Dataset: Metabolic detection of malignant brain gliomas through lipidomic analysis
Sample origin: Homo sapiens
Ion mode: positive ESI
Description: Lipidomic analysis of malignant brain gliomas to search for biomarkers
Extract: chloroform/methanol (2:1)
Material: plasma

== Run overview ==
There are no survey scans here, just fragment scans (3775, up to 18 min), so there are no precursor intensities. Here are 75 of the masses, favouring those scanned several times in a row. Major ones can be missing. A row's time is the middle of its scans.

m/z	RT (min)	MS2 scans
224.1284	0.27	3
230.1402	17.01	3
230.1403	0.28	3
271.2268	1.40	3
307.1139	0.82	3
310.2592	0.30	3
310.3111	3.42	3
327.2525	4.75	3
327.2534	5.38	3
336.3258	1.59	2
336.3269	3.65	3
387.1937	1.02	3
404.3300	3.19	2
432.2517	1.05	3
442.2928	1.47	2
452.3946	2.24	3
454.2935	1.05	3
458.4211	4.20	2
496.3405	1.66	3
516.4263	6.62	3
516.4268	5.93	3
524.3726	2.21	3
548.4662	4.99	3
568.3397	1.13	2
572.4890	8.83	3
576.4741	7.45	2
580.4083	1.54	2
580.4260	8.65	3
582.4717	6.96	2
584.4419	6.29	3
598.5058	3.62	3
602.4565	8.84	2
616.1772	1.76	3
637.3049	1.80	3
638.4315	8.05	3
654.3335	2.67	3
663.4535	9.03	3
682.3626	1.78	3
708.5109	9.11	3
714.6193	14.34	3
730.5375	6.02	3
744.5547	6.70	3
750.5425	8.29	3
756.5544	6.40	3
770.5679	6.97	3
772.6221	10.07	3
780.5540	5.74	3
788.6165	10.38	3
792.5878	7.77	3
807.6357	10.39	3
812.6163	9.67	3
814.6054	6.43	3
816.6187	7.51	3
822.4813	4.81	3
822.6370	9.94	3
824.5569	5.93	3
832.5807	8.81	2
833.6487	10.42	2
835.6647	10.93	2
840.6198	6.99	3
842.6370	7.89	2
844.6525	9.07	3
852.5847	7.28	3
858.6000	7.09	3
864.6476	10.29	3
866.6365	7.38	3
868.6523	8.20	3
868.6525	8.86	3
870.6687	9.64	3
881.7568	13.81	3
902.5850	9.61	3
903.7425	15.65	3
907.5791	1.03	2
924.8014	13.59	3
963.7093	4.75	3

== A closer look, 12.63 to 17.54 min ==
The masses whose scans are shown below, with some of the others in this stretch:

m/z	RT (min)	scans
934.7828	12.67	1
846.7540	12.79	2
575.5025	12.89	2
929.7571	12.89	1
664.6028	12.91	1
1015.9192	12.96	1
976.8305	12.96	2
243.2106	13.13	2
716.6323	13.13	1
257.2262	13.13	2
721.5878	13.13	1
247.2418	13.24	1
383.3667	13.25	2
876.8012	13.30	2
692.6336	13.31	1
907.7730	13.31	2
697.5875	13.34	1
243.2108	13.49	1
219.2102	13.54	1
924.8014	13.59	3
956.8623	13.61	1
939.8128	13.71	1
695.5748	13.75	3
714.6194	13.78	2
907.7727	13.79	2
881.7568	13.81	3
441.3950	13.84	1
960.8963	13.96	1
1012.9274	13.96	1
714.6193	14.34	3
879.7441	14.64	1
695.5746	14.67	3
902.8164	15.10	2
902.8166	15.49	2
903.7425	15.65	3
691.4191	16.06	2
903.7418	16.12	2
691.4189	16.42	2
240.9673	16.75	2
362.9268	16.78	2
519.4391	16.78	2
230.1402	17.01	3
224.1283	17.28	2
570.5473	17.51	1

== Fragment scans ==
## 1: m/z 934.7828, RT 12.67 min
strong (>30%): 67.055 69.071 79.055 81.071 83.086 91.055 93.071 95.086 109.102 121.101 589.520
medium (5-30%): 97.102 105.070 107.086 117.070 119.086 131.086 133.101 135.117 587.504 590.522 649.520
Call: Composition C60H104NO6+; not identified further. Class: Glycerolipids.
Assigned peaks: m/z 649.520 C43H69O4+; m/z 589.520 C38H69O4+; m/z 587.504 C38H67O4+; m/z 135.117 C10H15+; m/z 133.101 C10H13+; m/z 131.086 C10H11+; m/z 121.101 C9H13+; m/z 119.086 C9H11+; m/z 117.070 C9H9+; m/z 109.102 C8H13+; m/z 107.086 C8H11+; m/z 105.070 C8H9+; m/z 97.102 C7H13+; m/z 95.086 C7H11+; m/z 93.071 C7H9+; m/z 91.055 C7H7+; m/z 83.086 C6H11+; m/z 81.071 C6H9+; m/z 79.055 C6H7+; m/z 69.071 C5H9+; m/z 67.055 C5H7+

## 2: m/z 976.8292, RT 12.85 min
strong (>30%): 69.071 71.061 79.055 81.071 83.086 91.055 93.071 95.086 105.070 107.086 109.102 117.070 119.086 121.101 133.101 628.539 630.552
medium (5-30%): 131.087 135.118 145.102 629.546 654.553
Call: Ion formula probably C63H108NO6+. The selected precursor is its M+2 isotope peak.

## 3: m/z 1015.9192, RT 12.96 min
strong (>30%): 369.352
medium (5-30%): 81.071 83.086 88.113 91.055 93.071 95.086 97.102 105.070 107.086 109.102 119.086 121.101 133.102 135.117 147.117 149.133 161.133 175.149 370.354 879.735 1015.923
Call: Fragments with one fitting formula: 161.133 C12H17+, 149.133 C11H17+, 147.117 C11H15+, 135.117 C10H15+, 133.102 C10H13+, 121.101 C9H13+, 119.086 C9H11+, 109.102 C8H13+, 107.086 C8H11+, 105.070 C8H9+, 97.102 C7H13+, 95.086 C7H11+, 93.071 C7H9+, 91.055 C7H7+, 88.113 C5H14N+, 83.086 C6H11+, 81.071 C6H9+. No confident formula. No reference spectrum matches.

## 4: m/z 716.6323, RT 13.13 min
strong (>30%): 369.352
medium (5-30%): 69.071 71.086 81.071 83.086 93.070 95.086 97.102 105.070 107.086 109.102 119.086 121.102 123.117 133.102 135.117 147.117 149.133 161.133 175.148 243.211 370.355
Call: [M+NH4]+ of CE 22:5, C49H78O2 (rule-based lipid annotation).
Assigned peaks: m/z 369.352 C27H45+; m/z 243.211 C18H27+; m/z 175.148 C13H19+; m/z 161.133 C12H17+; m/z 149.133 C11H17+; m/z 147.117 C11H15+; m/z 135.117 C10H15+; m/z 133.102 C10H13+; m/z 123.117 C9H15+; m/z 121.102 C9H13+; m/z 119.086 C9H11+; m/z 109.102 C8H13+; m/z 107.086 C8H11+; m/z 105.070 C8H9+; m/z 97.102 C7H13+; m/z 95.086 C7H11+; m/z 93.070 C7H9+; m/z 83.086 C6H11+; m/z 81.071 C6H9+; m/z 71.086 C5H11+; m/z 69.071 C5H9+

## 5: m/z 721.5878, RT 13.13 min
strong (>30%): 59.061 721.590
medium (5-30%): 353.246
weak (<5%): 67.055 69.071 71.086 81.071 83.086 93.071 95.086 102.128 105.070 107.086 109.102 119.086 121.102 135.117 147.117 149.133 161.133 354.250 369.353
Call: Elutes with scan 4, and together they fit one molecule, C49H78O2, as [M+NH4]+ there and [M+Na]+ here. That would make the ion C49H78NaO2+.

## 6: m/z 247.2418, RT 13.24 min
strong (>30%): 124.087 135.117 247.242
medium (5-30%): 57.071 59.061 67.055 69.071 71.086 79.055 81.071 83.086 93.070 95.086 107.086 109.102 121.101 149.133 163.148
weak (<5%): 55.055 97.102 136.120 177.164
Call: Composition C18H31+; not identified further. A better scan would help confirm this.
Assigned peaks: m/z 247.242 precursor; m/z 163.148 C12H19+ (C6H12 lost); m/z 149.133 C11H17+ (C7H14 lost); m/z 135.117 C10H15+ (C8H16 lost); m/z 121.101 C9H13+ (C9H18 lost); m/z 109.102 C8H13+ (C10H18 lost); m/z 107.086 C8H11+ (C10H20 lost); m/z 95.086 C7H11+ (C11H20 lost); m/z 93.070 C7H9+ (C11H22 lost); m/z 83.086 C6H11+ (C12H20 lost); m/z 81.071 C6H9+ (C12H22 lost); m/z 79.055 C6H7+ (C12H24 lost); m/z 71.086 C5H11+ (C13H20 lost); m/z 69.071 C5H9+ (C13H22 lost); m/z 67.055 C5H7+ (C13H24 lost); m/z 57.071 C4H9+ (C14H22 lost)

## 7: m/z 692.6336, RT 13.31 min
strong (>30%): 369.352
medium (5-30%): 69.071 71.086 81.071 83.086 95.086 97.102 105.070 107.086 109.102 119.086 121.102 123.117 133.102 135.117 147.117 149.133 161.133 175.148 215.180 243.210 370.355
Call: Level 3: CE 20:3 | C47H78O2 | [M+NH4]+.
Assigned peaks: m/z 369.352 C27H45+; m/z 215.180 C16H23+; m/z 175.148 C13H19+; m/z 161.133 C12H17+; m/z 149.133 C11H17+; m/z 147.117 C11H15+; m/z 135.117 C10H15+; m/z 133.102 C10H13+; m/z 123.117 C9H15+; m/z 121.102 C9H13+; m/z 119.086 C9H11+; m/z 109.102 C8H13+; m/z 107.086 C8H11+; m/z 105.070 C8H9+; m/z 97.102 C7H13+; m/z 95.086 C7H11+; m/z 83.086 C6H11+; m/z 81.071 C6H9+; m/z 71.086 C5H11+; m/z 69.071 C5H9+

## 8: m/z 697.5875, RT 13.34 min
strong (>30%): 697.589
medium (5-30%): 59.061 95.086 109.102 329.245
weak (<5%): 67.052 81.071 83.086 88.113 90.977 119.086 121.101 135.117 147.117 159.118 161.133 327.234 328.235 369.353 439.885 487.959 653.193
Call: Elutes with scan 7, and together they fit one molecule, C47H78O2, as [M+NH4]+ there and [M+Na]+ here. That would make the ion C47H78NaO2+.
Assigned peaks: m/z 697.589 precursor; m/z 329.245 C20H34NaO2+; m/z 327.234 C22H31O2+; m/z 161.133 C12H17+; m/z 159.118 C12H15+; m/z 147.117 C11H15+; m/z 135.117 C10H15+; m/z 121.101 C9H13+; m/z 119.086 C9H11+; m/z 109.102 C8H13+; m/z 95.086 C7H11+; m/z 83.086 C6H11+; m/z 81.071 C6H9+

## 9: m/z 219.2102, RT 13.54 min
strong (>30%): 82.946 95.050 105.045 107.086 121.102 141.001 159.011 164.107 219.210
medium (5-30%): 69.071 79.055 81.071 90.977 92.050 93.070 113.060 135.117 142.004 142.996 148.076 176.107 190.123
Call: Ion formula probably C16H27+. This spectrum alone may not be enough to confirm it.

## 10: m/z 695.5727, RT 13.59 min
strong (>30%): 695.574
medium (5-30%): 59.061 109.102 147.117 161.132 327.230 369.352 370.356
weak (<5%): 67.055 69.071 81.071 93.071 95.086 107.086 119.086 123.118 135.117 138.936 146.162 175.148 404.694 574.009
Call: Ion formula probably C47H76NaO2+. Class: Steroids and steroid derivatives.
Assigned peaks: m/z 695.574 precursor; m/z 327.230 C20H32NaO2+; m/z 175.148 C13H19+; m/z 161.132 C12H17+; m/z 147.117 C11H15+; m/z 135.117 C10H15+; m/z 123.118 C9H15+; m/z 119.086 C9H11+; m/z 109.102 C8H13+; m/z 107.086 C8H11+; m/z 95.086 C7H11+; m/z 93.071 C7H9+; m/z 81.071 C6H9+; m/z 69.071 C5H9+; m/z 67.055 C5H7+

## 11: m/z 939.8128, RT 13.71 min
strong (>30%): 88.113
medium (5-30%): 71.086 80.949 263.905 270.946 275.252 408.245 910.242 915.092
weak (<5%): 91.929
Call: Fragments with one fitting formula: 88.113 C5H14N+, 71.086 C5H11+. No confident formula. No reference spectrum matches.

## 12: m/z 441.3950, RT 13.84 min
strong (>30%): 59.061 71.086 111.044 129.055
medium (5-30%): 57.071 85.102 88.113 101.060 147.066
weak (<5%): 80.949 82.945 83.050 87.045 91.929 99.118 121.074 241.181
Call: Likely formula C27H52O4 ([M+H]+, ion C27H53O4+). Class: Fatty Acyls.
Assigned peaks: m/z 147.066 C6H11O4+; m/z 129.055 C6H9O3+; m/z 111.044 C6H7O2+; m/z 101.060 C5H9O2+; m/z 85.102 C6H13+; m/z 71.086 C5H11+; m/z 57.071 C4H9+
Candidates for C27H52O4 [M+H]+, with the chance of each: CCCCCCCCCCCCCOC(=O)CCCCC(=O)OCCCCCCCC (in silico) (14%); other (86%)

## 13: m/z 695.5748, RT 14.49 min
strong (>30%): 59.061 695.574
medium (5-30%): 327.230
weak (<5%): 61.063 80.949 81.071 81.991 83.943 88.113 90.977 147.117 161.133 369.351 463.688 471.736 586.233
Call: Ion formula probably C47H76NaO2+.

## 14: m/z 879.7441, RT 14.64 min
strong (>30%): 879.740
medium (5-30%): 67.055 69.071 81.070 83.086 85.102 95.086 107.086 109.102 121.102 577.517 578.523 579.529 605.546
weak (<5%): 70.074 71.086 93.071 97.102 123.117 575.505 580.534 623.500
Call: Fragments with one fitting formula: 123.117 C9H15+, 121.102 C9H13+, 109.102 C8H13+, 107.086 C8H11+, 97.102 C7H13+, 95.086 C7H11+, 93.071 C7H9+, 85.102 C6H13+, 83.086 C6H11+, 81.070 C6H9+, 71.086 C5H11+, 69.071 C5H9+, 67.055 C5H7+. No confident formula. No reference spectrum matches.

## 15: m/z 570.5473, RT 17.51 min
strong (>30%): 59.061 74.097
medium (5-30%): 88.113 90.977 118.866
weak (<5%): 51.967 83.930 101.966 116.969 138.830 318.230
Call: Fragments with one fitting formula: 88.113 C5H14N+, 74.097 C4H12N+, 59.061 C2H7N2+. No confident formula. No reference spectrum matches.

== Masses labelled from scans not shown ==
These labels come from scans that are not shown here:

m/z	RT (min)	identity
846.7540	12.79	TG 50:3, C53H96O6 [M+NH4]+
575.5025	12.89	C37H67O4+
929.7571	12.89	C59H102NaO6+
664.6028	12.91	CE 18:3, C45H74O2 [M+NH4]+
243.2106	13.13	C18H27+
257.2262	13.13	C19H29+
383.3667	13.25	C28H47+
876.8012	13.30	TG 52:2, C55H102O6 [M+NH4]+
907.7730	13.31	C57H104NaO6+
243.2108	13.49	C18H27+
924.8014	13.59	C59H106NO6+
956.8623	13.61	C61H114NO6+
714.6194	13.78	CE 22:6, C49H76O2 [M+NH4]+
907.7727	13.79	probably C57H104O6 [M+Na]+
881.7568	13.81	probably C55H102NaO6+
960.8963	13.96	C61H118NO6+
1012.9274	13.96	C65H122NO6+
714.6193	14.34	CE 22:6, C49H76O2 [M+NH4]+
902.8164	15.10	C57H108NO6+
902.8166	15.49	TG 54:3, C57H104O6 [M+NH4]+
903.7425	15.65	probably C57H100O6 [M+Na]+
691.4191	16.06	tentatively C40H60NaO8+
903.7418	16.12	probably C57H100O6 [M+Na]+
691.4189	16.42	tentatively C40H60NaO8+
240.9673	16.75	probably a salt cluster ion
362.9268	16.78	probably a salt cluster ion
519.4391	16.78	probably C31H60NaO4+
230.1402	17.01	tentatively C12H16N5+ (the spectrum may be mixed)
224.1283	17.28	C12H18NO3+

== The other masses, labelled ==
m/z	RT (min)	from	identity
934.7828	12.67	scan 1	C60H104NO6+
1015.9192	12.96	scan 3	not assigned
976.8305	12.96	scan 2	perhaps an isotope peak of C63H108NO6+
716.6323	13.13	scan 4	CE 22:5, C49H78O2 [M+NH4]+
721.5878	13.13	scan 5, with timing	probably [M+Na]+ of the molecule that gives 716.6323 (CE 22:5)
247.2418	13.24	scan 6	probably C18H31+
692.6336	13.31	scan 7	CE 20:3, C47H78O2 [M+NH4]+
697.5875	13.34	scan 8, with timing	probably [M+Na]+ of the molecule that gives 692.6336 (CE 20:3)
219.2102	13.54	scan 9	tentatively C16H27+
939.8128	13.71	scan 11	not assigned
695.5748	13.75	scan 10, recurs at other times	tentatively C47H76NaO2+ (perhaps background, or a peak's tail)
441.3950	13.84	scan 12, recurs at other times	probably C27H52O4 [M+H]+ (perhaps background, or a peak's tail)
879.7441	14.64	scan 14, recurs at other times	not assigned (perhaps background, or a peak's tail)
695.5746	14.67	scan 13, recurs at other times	tentatively C47H76NaO2+ (perhaps background, or a peak's tail)
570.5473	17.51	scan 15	not assigned

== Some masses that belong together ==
- At 13.13 min, 2 masses probably come from one molecule, CE 22:5 (C49H78O2): 716.6323 [M+NH4]+ and 721.5878 [M+Na]+.
- At 13.31 min, 2 masses probably come from one molecule, CE 20:3 (C47H78O2): 692.6336 [M+NH4]+ and 697.5875 [M+Na]+.